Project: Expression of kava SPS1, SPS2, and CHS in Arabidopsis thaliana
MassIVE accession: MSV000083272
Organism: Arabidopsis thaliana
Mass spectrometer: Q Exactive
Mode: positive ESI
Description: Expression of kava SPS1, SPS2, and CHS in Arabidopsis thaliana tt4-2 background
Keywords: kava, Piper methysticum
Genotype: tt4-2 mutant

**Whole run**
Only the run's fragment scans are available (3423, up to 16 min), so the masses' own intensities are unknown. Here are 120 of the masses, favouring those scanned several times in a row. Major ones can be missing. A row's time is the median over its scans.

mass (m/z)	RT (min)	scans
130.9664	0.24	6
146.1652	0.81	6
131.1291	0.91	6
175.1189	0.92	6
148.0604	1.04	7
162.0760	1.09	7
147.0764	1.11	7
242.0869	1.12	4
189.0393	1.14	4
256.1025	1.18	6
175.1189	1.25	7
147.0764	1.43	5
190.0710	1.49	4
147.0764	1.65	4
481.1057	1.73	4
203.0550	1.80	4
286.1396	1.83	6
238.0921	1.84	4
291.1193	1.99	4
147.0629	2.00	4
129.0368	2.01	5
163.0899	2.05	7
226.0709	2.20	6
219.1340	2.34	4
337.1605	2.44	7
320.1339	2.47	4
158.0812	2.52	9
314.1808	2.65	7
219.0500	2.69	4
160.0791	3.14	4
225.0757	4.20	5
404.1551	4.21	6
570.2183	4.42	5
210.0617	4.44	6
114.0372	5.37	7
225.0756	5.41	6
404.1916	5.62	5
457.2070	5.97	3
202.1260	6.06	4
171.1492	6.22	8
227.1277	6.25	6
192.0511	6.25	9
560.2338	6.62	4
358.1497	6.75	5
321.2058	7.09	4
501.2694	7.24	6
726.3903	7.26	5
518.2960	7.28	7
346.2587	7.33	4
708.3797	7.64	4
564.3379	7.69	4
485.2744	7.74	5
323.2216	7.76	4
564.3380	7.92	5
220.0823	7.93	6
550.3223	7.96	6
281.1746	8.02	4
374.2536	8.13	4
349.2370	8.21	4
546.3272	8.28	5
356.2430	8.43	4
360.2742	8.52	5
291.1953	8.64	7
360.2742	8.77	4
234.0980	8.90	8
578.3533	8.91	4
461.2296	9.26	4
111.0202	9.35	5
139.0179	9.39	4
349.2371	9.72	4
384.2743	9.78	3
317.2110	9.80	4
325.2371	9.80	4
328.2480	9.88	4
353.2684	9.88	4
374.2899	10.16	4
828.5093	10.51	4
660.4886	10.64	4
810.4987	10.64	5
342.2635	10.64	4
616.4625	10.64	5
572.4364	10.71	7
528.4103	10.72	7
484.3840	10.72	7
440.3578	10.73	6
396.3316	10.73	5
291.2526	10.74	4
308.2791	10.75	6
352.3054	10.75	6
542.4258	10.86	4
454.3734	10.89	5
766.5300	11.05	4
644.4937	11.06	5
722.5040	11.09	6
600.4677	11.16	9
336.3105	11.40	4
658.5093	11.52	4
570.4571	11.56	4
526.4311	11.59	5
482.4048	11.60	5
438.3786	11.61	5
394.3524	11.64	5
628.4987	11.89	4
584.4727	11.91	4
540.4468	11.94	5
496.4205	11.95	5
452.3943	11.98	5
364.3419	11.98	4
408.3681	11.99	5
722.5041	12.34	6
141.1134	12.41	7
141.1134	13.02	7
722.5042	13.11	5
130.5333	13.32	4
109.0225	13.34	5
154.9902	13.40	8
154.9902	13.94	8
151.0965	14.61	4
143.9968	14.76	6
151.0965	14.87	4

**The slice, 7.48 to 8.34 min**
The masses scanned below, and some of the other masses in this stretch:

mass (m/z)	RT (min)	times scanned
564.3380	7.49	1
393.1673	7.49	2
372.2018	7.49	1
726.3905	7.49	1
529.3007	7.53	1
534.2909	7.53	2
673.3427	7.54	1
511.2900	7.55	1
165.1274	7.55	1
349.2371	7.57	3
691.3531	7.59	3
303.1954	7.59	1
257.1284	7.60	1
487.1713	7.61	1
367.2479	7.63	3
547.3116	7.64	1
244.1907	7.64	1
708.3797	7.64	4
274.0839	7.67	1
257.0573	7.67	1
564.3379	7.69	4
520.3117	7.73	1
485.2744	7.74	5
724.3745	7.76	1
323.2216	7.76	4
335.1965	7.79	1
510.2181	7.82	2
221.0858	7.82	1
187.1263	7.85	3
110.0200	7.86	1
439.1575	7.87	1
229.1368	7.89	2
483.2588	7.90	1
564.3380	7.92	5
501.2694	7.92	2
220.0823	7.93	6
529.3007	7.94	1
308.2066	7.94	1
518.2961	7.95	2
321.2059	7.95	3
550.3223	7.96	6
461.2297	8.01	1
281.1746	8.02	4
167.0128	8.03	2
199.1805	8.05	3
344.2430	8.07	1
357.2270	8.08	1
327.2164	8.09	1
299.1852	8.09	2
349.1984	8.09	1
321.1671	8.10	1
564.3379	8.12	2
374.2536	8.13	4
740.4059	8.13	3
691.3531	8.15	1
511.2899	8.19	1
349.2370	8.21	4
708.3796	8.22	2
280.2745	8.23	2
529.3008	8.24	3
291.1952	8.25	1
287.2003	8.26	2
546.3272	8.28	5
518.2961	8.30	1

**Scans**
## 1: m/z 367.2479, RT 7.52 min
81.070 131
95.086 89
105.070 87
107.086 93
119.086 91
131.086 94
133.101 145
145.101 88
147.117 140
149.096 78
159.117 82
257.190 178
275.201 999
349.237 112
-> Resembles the [M+H-H2O]+ spectrum of FA 18:2;O3 (m/z 311.2217); the precursor differs by +C3H4O. 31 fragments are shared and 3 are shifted. Ion formula C21H35O5+. The formula is firmer than the structure.
Peak assignments:
349.237: C21H33O4+ loss of H2O
275.201: C18H27O2+ loss of C3H8O3
257.190: C18H25O+
159.117: C12H15+
149.096: C10H13O+
147.117: C11H15+
145.101: C11H13+
133.101: C10H13+
131.086: C10H11+
119.086: C9H11+
107.086: C8H11+
105.070: C8H9+
95.086: C7H11+
81.070: C6H9+

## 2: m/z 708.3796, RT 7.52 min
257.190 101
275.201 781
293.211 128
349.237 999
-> C33H58NO15+; most likely C33H54O15 as [M+NH4]+. No structure assigned. Confidence 0.99. Likely class: Fatty Acyls.
Candidates for C33H54O15 [M+NH4]+, with the chance of each:
CCC=CCC1C(=O)C=CC1CCCCCCCC(=O)OC(CO)COC1OC(COC2OC(CO)C(O)C(O)C2O)C(O)C(O)C1O (0.11)
CCC=CCC1C(=O)C=CC1CCCCCCCC(=O)OCC(O)COC1OC(COC2OC(CO)C(O)C(O)C2O)C(O)C(O)C1O (in silico) (0.04)
none of these (0.85)
Peak assignments:
349.237: C21H33O4+
293.211: C18H29O3+
275.201: C18H27O2+
257.190: C18H25O+

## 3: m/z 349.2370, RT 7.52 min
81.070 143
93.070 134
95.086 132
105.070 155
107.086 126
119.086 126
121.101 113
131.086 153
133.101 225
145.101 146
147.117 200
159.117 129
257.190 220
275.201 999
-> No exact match. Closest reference: FA 18:2;O3 ([M+H-2H2O]+ 293.2111), shifted by +56.0262 (+C3H4O). 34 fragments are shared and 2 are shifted. Ion formula C21H33O4+. The link is tentative.
Peak assignments:
275.201: C18H27O2+ loss of C3H6O2
257.190: C18H25O+ loss of C3H8O3
159.117: C12H15+
147.117: C11H15+
145.101: C11H13+
133.101: C10H13+
131.086: C10H11+
121.101: C9H13+
119.086: C9H11+
107.086: C8H11+
105.070: C8H9+
95.086: C7H11+
93.070: C7H9+
81.070: C6H9+

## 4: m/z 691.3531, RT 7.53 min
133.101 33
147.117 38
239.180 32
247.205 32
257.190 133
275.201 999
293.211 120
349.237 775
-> Appears at about the same time as scan 2, and the two masses fit one molecule, C33H54O15, as [M+NH4]+ there and [M+H]+ here. [M+H]+ of C33H54O15; a weak lead is CCC=CCC1C(=O)C=CC1CCCCCCCC(=O)OC(CO)COC1OC(COC2OC(CO)C(O)C(O)C2O)C(O)C(O)C1O or something close to it. Confidence 0.51. Likely class: Fatty Acyls.
Peak assignments:
349.237: C21H33O4+
293.211: C18H29O3+
275.201: C18H27O2+
257.190: C18H25O+

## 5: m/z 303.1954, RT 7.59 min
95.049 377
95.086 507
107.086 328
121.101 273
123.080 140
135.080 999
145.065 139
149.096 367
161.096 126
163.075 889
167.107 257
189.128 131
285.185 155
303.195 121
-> Ion formula C19H27O3+; adduct and structure open. Confidence 1.00.
Peak assignments:
303.195: precursor
285.185: C19H25O2+ loss of H2O
189.128: C13H17O+
167.107: C10H15O2+
163.075: C10H11O2+
161.096: C11H13O+
149.096: C10H13O+
145.065: C10H9O+
135.080: C9H11O+
123.080: C8H11O+
121.101: C9H13+
107.086: C8H11+
95.086: C7H11+
95.049: C6H7O+

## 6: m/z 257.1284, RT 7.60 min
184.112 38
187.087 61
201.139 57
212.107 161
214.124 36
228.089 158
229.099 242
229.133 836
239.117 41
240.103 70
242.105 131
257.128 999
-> Ion formula C15H17N2O2+; adduct and structure open. Confidence 1.00.
Peak assignments:
257.128: precursor
242.105: C14H14N2O2+•
239.117: C15H15N2O+ loss of H2O
229.133: C14H17N2O+ loss of CO
228.089: C13H12N2O2+•
212.107: C14H14NO+ loss of CH3NO
201.139: C13H17N2+ loss of C2O2
187.087: C11H11N2O+ loss of C4H6O
184.112: C13H14N+ loss of C2H3NO2

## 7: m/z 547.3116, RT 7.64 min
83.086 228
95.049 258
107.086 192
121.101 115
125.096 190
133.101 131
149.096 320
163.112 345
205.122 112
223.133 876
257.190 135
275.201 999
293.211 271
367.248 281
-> C27H47O11+; most likely C27H46O11 as [M+H]+. No structure assigned. Confidence 0.83.
Peak assignments:
367.248: C21H35O5+
293.211: C18H29O3+
275.201: C18H27O2+
257.190: C18H25O+
223.133: C13H19O3+
205.122: C13H17O2+
163.112: C11H15O+
149.096: C10H13O+
133.101: C10H13+
125.096: C8H13O+
121.101: C9H13+
107.086: C8H11+
95.049: C6H7O+
83.086: C6H11+

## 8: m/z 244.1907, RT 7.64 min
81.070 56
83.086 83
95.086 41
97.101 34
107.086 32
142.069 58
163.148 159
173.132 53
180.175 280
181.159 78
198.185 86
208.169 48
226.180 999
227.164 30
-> C13H26NO3+; most likely C13H25NO3 as [M+H]+. No structure assigned. Confidence 0.98. Likely class: Fatty Acyls.
Candidates for C13H25NO3 [M+H]+, with the chance of each:
13-amino-13-oxotridecanoic acid, NC(=O)CCCCCCCCCCCC(=O)O (in silico) (0.21)
none of these (0.79)
Peak assignments:
226.180: C13H24NO2+ loss of H2O
208.169: C13H22NO+ loss of 2 H2O
198.185: C12H24NO+ loss of CH2O2
181.159: C12H21O+ loss of CH5NO2
180.175: C12H22N+ loss of CH2O2 + H2O
173.132: C13H17+
163.148: C12H19+
95.086: C7H11+
83.086: C6H11+
81.070: C6H9+

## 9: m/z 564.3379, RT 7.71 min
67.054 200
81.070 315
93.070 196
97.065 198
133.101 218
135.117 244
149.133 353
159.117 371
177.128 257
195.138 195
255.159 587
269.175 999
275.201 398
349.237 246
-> Elutes with scan 7, and the two masses fit one molecule, C27H46O11, as [M+H]+ there and [M+NH4]+ here. The ion is then C27H50NO11+.
Peak assignments:
275.201: C18H27O2+
269.175: C15H25O4+
255.159: C14H23O4+
195.138: C12H19O2+
177.128: C12H17O+
159.117: C12H15+
149.133: C11H17+
135.117: C10H15+
133.101: C10H13+
97.065: C6H9O+
93.070: C7H9+
81.070: C6H9+
67.054: C5H7+

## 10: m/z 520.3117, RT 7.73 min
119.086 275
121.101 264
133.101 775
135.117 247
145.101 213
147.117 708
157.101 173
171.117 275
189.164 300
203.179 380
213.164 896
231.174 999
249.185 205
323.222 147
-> C25H46NO10+; most likely C25H42O10 as [M+NH4]+. No structure assigned. Confidence 0.99.
Peak assignments:
323.222: C19H31O4+
249.185: C16H25O2+
231.174: C16H23O+
213.164: C16H21+
203.179: C15H23+
189.164: C14H21+
171.117: C13H15+
157.101: C12H13+
147.117: C11H15+
145.101: C11H13+
135.117: C10H15+
133.101: C10H13+
121.101: C9H13+
119.086: C9H11+

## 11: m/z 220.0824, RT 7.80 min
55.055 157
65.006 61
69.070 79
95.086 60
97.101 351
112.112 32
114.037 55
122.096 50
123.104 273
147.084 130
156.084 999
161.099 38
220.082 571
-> Level 2: 7-Methylsulfinylheptyl isothiocyanate | C9H17NOS2 | [M+H]+ | CS(=O)CCCCCCCN=C=S. Class: Organosulfur compounds / Sulfoxides.
Peak assignments:
220.082: precursor
156.084: C8H14NS+ from *CCCCCCCN=C=S
147.084: C7H15OS+ from *CCCCCCS(C)=O
122.096: C8H12N+
114.037: C5H8NS+ from *CCCCN=C=S
112.112: C7H14N+
97.101: C7H13+
95.086: C7H11+
69.070: C5H9+
65.006: CH5OS+
55.055: C4H7+

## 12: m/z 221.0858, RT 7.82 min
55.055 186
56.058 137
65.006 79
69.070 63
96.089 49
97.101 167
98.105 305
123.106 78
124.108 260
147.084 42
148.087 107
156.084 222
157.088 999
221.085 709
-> Ion formula C9H18NOS2+; adduct and structure open. What was isolated is the M+1 isotope of that ion.

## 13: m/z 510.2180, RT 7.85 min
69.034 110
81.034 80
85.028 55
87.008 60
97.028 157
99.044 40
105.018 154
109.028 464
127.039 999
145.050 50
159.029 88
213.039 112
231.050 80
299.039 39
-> C21H36NO13+; most likely C21H32O13 as [M+NH4]+. No structure assigned. Confidence 0.99.
Peak assignments:
231.050: C9H11O7+
213.039: C9H9O6+
159.029: C6H7O5+
145.050: C6H9O4+
127.039: C6H7O3+
109.028: C6H5O2+
105.018: C3H5O4+
99.044: C5H7O2+
97.028: C5H5O2+
87.008: C3H3O3+
85.028: C4H5O2+
81.034: C5H5O+
69.034: C4H5O+

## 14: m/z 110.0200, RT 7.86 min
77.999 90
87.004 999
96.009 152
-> Reads as inorganic or metal-containing ion. Confidence 0.92.

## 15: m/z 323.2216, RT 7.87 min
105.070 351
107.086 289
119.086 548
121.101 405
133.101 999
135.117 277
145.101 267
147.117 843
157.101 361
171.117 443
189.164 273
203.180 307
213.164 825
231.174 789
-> Ion formula C19H31O4+; adduct and structure open. Confidence 1.00.
Peak assignments:
231.174: C16H23O+ loss of C3H8O3
213.164: C16H21+
203.180: C15H23+
189.164: C14H21+
171.117: C13H15+
157.101: C12H13+
147.117: C11H15+
145.101: C11H13+
135.117: C10H15+
133.101: C10H13+
121.101: C9H13+
119.086: C9H11+
107.086: C8H11+
105.070: C8H9+

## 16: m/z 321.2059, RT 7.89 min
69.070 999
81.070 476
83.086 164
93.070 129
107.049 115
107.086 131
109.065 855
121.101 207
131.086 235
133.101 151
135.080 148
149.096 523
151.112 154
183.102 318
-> Ion formula C19H29O4+; adduct and structure open. Confidence 1.00.
Peak assignments:
183.102: C10H15O3+
151.112: C10H15O+
149.096: C10H13O+
135.080: C9H11O+
133.101: C10H13+
131.086: C10H11+
121.101: C9H13+
109.065: C7H9O+
107.086: C8H11+
107.049: C7H7O+
93.070: C7H9+
83.086: C6H11+
81.070: C6H9+
69.070: C5H9+

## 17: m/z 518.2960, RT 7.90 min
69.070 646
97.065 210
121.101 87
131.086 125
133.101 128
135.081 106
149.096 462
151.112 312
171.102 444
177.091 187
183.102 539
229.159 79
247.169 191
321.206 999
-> C25H44NO10+; most likely C25H40O10 as [M+NH4]+. No structure assigned. Confidence 0.99.
Peak assignments:
321.206: C19H29O4+
247.169: C16H23O2+
229.159: C16H21O+
183.102: C10H15O3+
177.091: C11H13O2+
171.102: C9H15O3+
151.112: C10H15O+
149.096: C10H13O+
135.081: C9H11O+
133.101: C10H13+
131.086: C10H11+
121.101: C9H13+
97.065: C6H9O+
69.070: C5H9+

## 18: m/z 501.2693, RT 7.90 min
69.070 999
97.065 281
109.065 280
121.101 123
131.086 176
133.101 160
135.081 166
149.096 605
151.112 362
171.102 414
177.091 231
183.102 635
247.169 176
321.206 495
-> Elutes with scan 17, and together they fit one molecule, C25H40O10, as [M+NH4]+ there and [M+H]+ here. So this ion is probably C25H41O10+.
Peak assignments:
321.206: C19H29O4+
247.169: C16H23O2+
183.102: C10H15O3+
177.091: C11H13O2+
171.102: C9H15O3+
151.112: C10H15O+
149.096: C10H13O+
135.081: C9H11O+
133.101: C10H13+
131.086: C10H11+
121.101: C9H13+
109.065: C7H9O+
97.065: C6H9O+
69.070: C5H9+

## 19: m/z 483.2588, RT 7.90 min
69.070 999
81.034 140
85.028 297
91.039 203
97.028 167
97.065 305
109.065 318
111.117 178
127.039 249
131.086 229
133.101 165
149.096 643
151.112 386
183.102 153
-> Ion formula C25H39O9+; adduct and structure open. Confidence 0.98.
Peak assignments:
183.102: C10H15O3+
151.112: C10H15O+
149.096: C10H13O+
133.101: C10H13+
131.086: C10H11+
127.039: C6H7O3+
111.117: C8H15+
109.065: C7H9O+
97.065: C6H9O+
97.028: C5H5O2+
91.039: C3H7O3+
85.028: C4H5O2+
81.034: C5H5O+
69.070: C5H9+

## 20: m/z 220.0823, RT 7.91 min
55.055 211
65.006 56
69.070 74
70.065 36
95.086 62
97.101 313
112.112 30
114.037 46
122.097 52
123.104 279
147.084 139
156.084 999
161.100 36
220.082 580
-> C9H17NOS2, seen as [M+H]+. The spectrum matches 7-Methylsulfinylheptyl isothiocyanate, CS(=O)CCCCCCCN=C=S (MSI level 2). (Sulfoxides).
Peak assignments:
220.082: precursor
156.084: C8H14NS+ from *CCCCCCCN=C=S
147.084: C7H15OS+ from *CCCCCCS(C)=O
122.097: C8H12N+
114.037: C5H8NS+ from *CCCCN=C=S
112.112: C7H14N+
97.101: C7H13+
95.086: C7H11+
69.070: C5H9+
65.006: CH5OS+
55.055: C4H7+

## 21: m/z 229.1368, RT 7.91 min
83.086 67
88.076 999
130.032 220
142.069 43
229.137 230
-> Likely N-cyclohexylmorpholine-4-carbothioamide, S=C(NC1CCCCC1)N1CCOCC1 (C11H20N2OS, [M+H]+). Confidence 0.74. Likely class: Oxazinanes.
Candidates for C11H20N2OS [M+H]+, with the chance of each:
N-cyclohexylmorpholine-4-carbothioamide, S=C(NC1CCCCC1)N1CCOCC1 (0.74)
none of these (0.26)
Peak assignments:
229.137: precursor
142.069: C7H12NS+ from *C(=S)NC1CCCCC1
130.032: C5H8NOS+ from *C(=S)N1CCOCC1
88.076: C4H10NO+ from *N1CCOCC1
83.086: C6H11+ from *C1CCCCC1

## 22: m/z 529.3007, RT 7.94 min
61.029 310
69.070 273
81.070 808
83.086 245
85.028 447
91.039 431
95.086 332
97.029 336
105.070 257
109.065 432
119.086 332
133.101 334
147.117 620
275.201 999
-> Ion formula probably C27H45O10+. Confidence 0.89.
Peak assignments:
275.201: C18H27O2+
147.117: C11H15+
133.101: C10H13+
119.086: C9H11+
109.065: C7H9O+
105.070: C8H9+
97.029: C5H5O2+
95.086: C7H11+
91.039: C3H7O3+
85.028: C4H5O2+
83.086: C6H11+
81.070: C6H9+
69.070: C5H9+
61.029: C2H5O2+

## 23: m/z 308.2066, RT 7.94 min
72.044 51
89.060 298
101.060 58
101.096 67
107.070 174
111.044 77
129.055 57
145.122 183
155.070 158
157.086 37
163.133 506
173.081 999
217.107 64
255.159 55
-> Ion formula C14H30NO6+; adduct and structure open. Confidence 1.00.
Peak assignments:
255.159: C14H23O4+ loss of 2 H2O + NH3
163.133: C8H19O3+
155.070: C8H11O3+
145.122: C8H17O2+
129.055: C6H9O3+
111.044: C6H7O2+
107.070: C4H11O3+
101.096: C6H13O+
101.060: C5H9O2+
89.060: C4H9O2+

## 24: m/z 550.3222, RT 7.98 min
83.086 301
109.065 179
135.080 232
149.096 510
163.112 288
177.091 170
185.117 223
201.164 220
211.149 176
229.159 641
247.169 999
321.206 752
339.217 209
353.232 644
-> C26H48NO11+; most likely C26H44O11 as [M+NH4]+. No structure assigned. Confidence 0.93.
Peak assignments:
353.232: C20H33O5+
339.217: C19H31O5+
247.169: C16H23O2+
229.159: C16H21O+
211.149: C16H19+
201.164: C15H21+
185.117: C10H17O3+
177.091: C11H13O2+
163.112: C11H15O+
149.096: C10H13O+
135.080: C9H11O+
109.065: C7H9O+
83.086: C6H11+

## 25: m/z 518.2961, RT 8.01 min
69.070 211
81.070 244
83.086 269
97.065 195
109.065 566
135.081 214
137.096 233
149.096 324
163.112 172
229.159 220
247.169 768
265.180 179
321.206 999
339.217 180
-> C25H44NO10+; most likely C25H40O10 as [M+NH4]+. No structure assigned. Confidence 0.98.
Peak assignments:
339.217: C19H31O5+
321.206: C19H29O4+
265.180: C16H25O3+
247.169: C16H23O2+
229.159: C16H21O+
163.112: C11H15O+
149.096: C10H13O+
137.096: C9H13O+
135.081: C9H11O+
109.065: C7H9O+
97.065: C6H9O+
83.086: C6H11+
81.070: C6H9+
69.070: C5H9+

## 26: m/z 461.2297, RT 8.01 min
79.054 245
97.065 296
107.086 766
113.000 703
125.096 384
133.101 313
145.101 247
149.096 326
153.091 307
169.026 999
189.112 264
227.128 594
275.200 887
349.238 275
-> Tentative formulas, best first: C22H38O8P+ 0.73; C27H34NaO5+ 0.11. If right, neutral C22H37O8P, [M+H]+. Assuming C22H38O8P+: fragments: 349.238 C21H33O4+, 275.200 C18H27O2+, 227.128 C12H19O4+, 189.112 C9H17O4+, 169.026 C4H10O5P+, 153.091 C9H13O2+, 149.096 C10H13O+, 145.101 C11H13+, 133.101 C10H13+, 125.096 C8H13O+, 113.000 CH6O4P+, 107.086 C8H11+, 97.065 C6H9O+, 79.054 C6H7+.

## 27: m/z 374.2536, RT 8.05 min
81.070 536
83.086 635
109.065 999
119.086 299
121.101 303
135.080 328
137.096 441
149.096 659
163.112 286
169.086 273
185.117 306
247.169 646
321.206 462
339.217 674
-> A weak lead: MG 16:3;O2, C19H32O6, [M+NH4]+. Confidence 0.71.
Peak assignments:
339.217: C19H31O5+ loss of H2O + NH3
321.206: C19H29O4+ loss of 2 H2O + NH3
247.169: C16H23O2+
185.117: C10H17O3+
169.086: C9H13O3+
163.112: C11H15O+
149.096: C10H13O+
137.096: C9H13O+
135.080: C9H11O+
121.101: C9H13+
119.086: C9H11+
109.065: C7H9O+
83.086: C6H11+
81.070: C6H9+

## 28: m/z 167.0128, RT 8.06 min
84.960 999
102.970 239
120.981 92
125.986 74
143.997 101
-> Reads as inorganic or metal-containing ion. Confidence 0.80.

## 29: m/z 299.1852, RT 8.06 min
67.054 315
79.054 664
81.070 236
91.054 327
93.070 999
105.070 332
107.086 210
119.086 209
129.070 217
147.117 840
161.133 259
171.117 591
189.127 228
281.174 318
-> Ion formula C16H27O5+; adduct and structure open. Confidence 0.99.
Peak assignments:
281.174: C16H25O4+ loss of H2O
189.127: C13H17O+
171.117: C13H15+
161.133: C12H17+
147.117: C11H15+
129.070: C10H9+
119.086: C9H11+
107.086: C8H11+
105.070: C8H9+
93.070: C7H9+
91.054: C7H7+
81.070: C6H9+
79.054: C6H7+
67.054: C5H7+

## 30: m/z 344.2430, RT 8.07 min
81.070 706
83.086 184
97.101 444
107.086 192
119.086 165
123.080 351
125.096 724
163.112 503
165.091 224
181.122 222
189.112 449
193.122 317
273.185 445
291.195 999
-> C18H34NO5+; most likely C18H30O5 as [M+NH4]+. No structure assigned. Confidence 0.99.
Peak assignments:
291.195: C18H27O3+ loss of 2 H2O + NH3
273.185: C18H25O2+
189.112: C9H17O4+
181.122: C11H17O2+
165.091: C10H13O2+
163.112: C11H15O+
125.096: C8H13O+
123.080: C8H11O+
119.086: C9H11+
107.086: C8H11+
97.101: C7H13+
83.086: C6H11+
81.070: C6H9+

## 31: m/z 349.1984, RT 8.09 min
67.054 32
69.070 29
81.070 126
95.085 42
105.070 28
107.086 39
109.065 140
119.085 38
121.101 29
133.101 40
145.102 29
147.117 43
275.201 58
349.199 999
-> Appears at about the same time as scan 30, and together they fit one molecule, C18H30O5, as [M+NH4]+ there and [M+Na]+ here. The ion is then C18H30NaO5+.
Peak assignments:
349.199: precursor
275.201: C18H27O2+
147.117: C11H15+
145.102: C11H13+
133.101: C10H13+
121.101: C9H13+
119.085: C9H11+
109.065: C7H9O+
107.086: C8H11+
105.070: C8H9+
95.085: C7H11+
81.070: C6H9+
69.070: C5H9+
67.054: C5H7+

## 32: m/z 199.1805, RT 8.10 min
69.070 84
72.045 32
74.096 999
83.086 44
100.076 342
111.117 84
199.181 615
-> C11H23N2O+; most likely C11H22N2O as [M+H]+. No structure assigned. Confidence 0.95. Likely class: Organic carbonic acids and derivatives.
Candidates for C11H22N2O [M+H]+, with the chance of each:
3-cyclohexyl-1,1-diethylurea, CCN(CC)C(=O)NC1CCCCC1 (0.20)
none of these (0.80)
Peak assignments:
199.181: precursor
111.117: C8H15+ loss of C3H8N2O
100.076: C5H10NO+ loss of C6H13N
83.086: C6H11+
74.096: C4H12N+
69.070: C5H9+

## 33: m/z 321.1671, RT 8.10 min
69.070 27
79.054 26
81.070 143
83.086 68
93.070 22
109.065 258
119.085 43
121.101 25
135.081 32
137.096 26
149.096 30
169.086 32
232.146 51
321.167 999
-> C16H26NaO5+; most likely C16H26O5 as [M+Na]+. No structure assigned. This scan alone may not settle the call. Confidence 0.79.
Peak assignments:
321.167: precursor
232.146: C15H20O2+•
169.086: C9H13O3+
149.096: C10H13O+
137.096: C9H13O+
135.081: C9H11O+
121.101: C9H13+
119.085: C9H11+
109.065: C7H9O+
93.070: C7H9+
83.086: C6H11+
81.070: C6H9+
79.054: C6H7+
69.070: C5H9+

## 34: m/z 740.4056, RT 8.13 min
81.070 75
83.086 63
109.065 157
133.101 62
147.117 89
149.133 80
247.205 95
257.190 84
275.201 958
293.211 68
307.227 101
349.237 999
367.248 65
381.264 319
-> C34H62NO16+; most likely C34H58O16 as [M+NH4]+. No structure assigned. Confidence 0.80.
Peak assignments:
381.264: C22H37O5+
367.248: C21H35O5+
349.237: C21H33O4+
307.227: C19H31O3+
293.211: C18H29O3+
275.201: C18H27O2+
257.190: C18H25O+
247.205: C17H27O+
149.133: C11H17+
147.117: C11H15+
133.101: C10H13+
109.065: C7H9O+
83.086: C6H11+
81.070: C6H9+

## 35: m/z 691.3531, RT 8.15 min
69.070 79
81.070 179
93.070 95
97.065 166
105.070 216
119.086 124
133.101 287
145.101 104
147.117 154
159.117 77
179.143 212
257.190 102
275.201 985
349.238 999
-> Ion formula probably C33H55O15+. Confidence 0.85.
Peak assignments:
349.238: C21H33O4+
275.201: C18H27O2+
257.190: C18H25O+
179.143: C12H19O+
159.117: C12H15+
147.117: C11H15+
145.101: C11H13+
133.101: C10H13+
119.086: C9H11+
105.070: C8H9+
97.065: C6H9O+
93.070: C7H9+
81.070: C6H9+
69.070: C5H9+

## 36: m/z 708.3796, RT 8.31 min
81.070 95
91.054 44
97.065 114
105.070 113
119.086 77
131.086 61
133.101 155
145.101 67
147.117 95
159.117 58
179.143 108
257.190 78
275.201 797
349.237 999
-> [M+NH4]+ of C33H54O15; a weak lead is CCC=CCC1C(=O)C=CC1CCCCCCCC(=O)OC(CO)COC1OC(COC2OC(CO)C(O)C(O)C2O)C(O)C(O)C1O or something close to it. Confidence 0.50.
Candidates for C33H54O15 [M+NH4]+, with the chance of each:
CCC=CCC1C(=O)C=CC1CCCCCCCC(=O)OC(CO)COC1OC(COC2OC(CO)C(O)C(O)C2O)C(O)C(O)C1O (0.05)
CCC=CCC1C(=O)C=CC1CCCCCCCC(=O)OCC(O)COC1OC(COC2OC(CO)C(O)C(O)C2O)C(O)C(O)C1O (in silico) (0.05)
none of these (0.90)
Peak assignments:
349.237: C21H33O4+
275.201: C18H27O2+
257.190: C18H25O+
179.143: C12H19O+
159.117: C12H15+
147.117: C11H15+
145.101: C11H13+
133.101: C10H13+
131.086: C10H11+
119.086: C9H11+
105.070: C8H9+
97.065: C6H9O+
91.054: C7H7+
81.070: C6H9+

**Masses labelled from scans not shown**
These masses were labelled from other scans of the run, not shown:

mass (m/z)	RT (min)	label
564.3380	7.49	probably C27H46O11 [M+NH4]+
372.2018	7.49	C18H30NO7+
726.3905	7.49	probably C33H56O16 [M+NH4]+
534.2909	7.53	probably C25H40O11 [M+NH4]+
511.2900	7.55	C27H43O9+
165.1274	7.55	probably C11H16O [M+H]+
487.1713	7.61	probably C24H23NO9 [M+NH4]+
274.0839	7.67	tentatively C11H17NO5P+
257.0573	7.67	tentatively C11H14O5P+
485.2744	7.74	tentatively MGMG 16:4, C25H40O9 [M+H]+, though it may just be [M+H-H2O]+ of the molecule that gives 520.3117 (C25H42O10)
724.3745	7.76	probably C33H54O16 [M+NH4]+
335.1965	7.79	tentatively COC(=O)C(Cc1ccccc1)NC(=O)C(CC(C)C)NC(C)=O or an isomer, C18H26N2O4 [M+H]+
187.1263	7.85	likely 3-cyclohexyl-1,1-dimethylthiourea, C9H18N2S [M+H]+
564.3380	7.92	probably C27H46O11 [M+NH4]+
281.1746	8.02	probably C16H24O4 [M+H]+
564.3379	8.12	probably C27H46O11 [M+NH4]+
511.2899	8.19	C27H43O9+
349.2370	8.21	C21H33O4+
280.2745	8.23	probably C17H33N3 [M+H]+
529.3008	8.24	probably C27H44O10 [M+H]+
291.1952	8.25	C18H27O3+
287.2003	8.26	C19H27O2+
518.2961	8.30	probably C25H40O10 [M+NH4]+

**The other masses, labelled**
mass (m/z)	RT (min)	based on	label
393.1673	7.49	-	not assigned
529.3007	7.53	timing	probably [M+H-H2O]+ of the molecule that gives 564.3380 (C27H46O11)
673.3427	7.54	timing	probably [M+H-2H2O]+ of the molecule that gives 726.3905 (C33H56O16)
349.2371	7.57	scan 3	C21H33O4+
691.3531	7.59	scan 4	tentatively CCC=CCC1C(=O)C=CC1CCCCCCCC(=O)OC(CO)COC1OC(COC2OC(CO)C(O)C(O)C2O)C(O)C(O)C1O or an isomer, C33H54O15 [M+H]+
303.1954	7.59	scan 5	C19H27O3+
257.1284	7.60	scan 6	C15H17N2O2+
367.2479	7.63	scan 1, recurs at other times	C21H35O5+ (perhaps background, or a peak's tail)
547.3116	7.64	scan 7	probably C27H46O11 [M+H]+
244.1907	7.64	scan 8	probably C13H25NO3 [M+H]+
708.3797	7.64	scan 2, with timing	probably [M+NH4]+ of the molecule that gives 691.3531 (C33H54O15)
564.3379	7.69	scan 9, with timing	probably [M+NH4]+ of the molecule that gives 547.3116 (C27H46O11)
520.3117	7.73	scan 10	probably C25H42O10 [M+NH4]+
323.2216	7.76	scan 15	C19H31O4+
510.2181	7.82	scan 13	probably C21H32O13 [M+NH4]+
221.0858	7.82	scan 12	perhaps an isotope peak of C9H18NOS2+
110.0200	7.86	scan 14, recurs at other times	probably an inorganic or metal-containing ion (perhaps background, or a peak's tail)
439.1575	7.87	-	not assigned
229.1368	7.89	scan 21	likely N-cyclohexylmorpholine-4-carbothioamide, C11H20N2OS [M+H]+, usually a lab contaminant
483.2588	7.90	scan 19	C25H39O9+
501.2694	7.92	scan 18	probably C25H40O10 [M+H]+
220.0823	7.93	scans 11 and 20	putatively 7-Methylsulfinylheptyl isothiocyanate, C9H17NOS2 [M+H]+
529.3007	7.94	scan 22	tentatively C27H45O10+
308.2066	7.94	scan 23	C14H30NO6+
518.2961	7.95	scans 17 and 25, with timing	probably [M+NH4]+ of the molecule that gives 501.2694 (C25H40O10)
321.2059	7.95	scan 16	C19H29O4+
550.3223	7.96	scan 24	probably C26H44O11 [M+NH4]+
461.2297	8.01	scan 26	not assigned
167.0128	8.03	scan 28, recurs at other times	probably an inorganic or metal-containing ion (perhaps background, or a peak's tail)
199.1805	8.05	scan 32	probably C11H22N2O [M+H]+
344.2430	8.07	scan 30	probably C18H30O5 [M+NH4]+
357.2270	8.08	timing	probably [M+H]+ of the molecule that gives 374.2536 (tentatively MG 16:3;O2)
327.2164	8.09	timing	probably [M+H]+ of the molecule that gives 344.2430 (C18H30O5)
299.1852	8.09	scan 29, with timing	probably [M+H]+ of the molecule that gives 321.1671 (C16H26O5)
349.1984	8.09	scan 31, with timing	probably [M+Na]+ of the molecule that gives 344.2430 (C18H30O5)
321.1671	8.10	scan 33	probably C16H26O5 [M+Na]+
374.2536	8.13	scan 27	tentatively MG 16:3;O2, C19H32O6 [M+NH4]+
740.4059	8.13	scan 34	probably C34H58O16 [M+NH4]+
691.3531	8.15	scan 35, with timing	probably [M+H]+ of the molecule that gives 708.3796 (C33H54O15)
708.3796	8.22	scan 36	tentatively CCC=CCC1C(=O)C=CC1CCCCCCCC(=O)OC(CO)COC1OC(COC2OC(CO)C(O)C(O)C2O)C(O)C(O)C1O or an isomer, C33H54O15 [M+NH4]+
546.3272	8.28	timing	probably [M+NH4]+ of the molecule that gives 529.3008 (C27H44O10)

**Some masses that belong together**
- At 7.49 min, 2 masses probably come from one molecule, C27H46O11: 564.3380 [M+NH4]+ and 529.3007 [M+H-H2O]+.
- At 7.49 min, 2 masses probably come from one molecule, C33H56O16: 726.3905 [M+NH4]+ and 673.3427 [M+H-2H2O]+.
- At 7.59 min, 2 masses probably come from one molecule, tentatively CCC=CCC1C(=O)C=CC1CCCCCCCC(=O)OC(CO)COC1OC(COC2OC(CO)C(O)C(O)C2O)C(O)C(O)C1O or an isomer (C33H54O15): 691.3531 [M+H]+ and 708.3797 [M+NH4]+.
- At 7.64 min, 2 masses probably come from one molecule, C27H46O11: 547.3116 [M+H]+ and 564.3379 [M+NH4]+.
- At 7.92 min, 2 masses probably come from one molecule, C25H40O10: 501.2694 [M+H]+ and 518.2961 [M+NH4]+.
- At 8.07 min, 3 masses probably come from one molecule, C18H30O5: 344.2430 [M+NH4]+, 327.2164 [M+H]+ and 349.1984 [M+Na]+.
- At 8.10 min, 2 masses probably come from one molecule, C16H26O5: 321.1671 [M+Na]+ and 299.1852 [M+H]+.
- At 8.13 min, 2 masses probably come from one molecule, tentatively MG 16:3;O2 (C19H32O6): 374.2536 [M+NH4]+ and 357.2270 [M+H]+.
- At 8.22 min, 2 masses probably come from one molecule, tentatively CCC=CCC1C(=O)C=CC1CCCCCCCC(=O)OC(CO)COC1OC(COC2OC(CO)C(O)C(O)C2O)C(O)C(O)C1O or an isomer (C33H54O15): 708.3796 [M+NH4]+ and 691.3531 [M+H]+.
- At 8.24 min, 2 masses probably come from one molecule, C27H44O10: 529.3008 [M+H]+ and 546.3272 [M+NH4]+.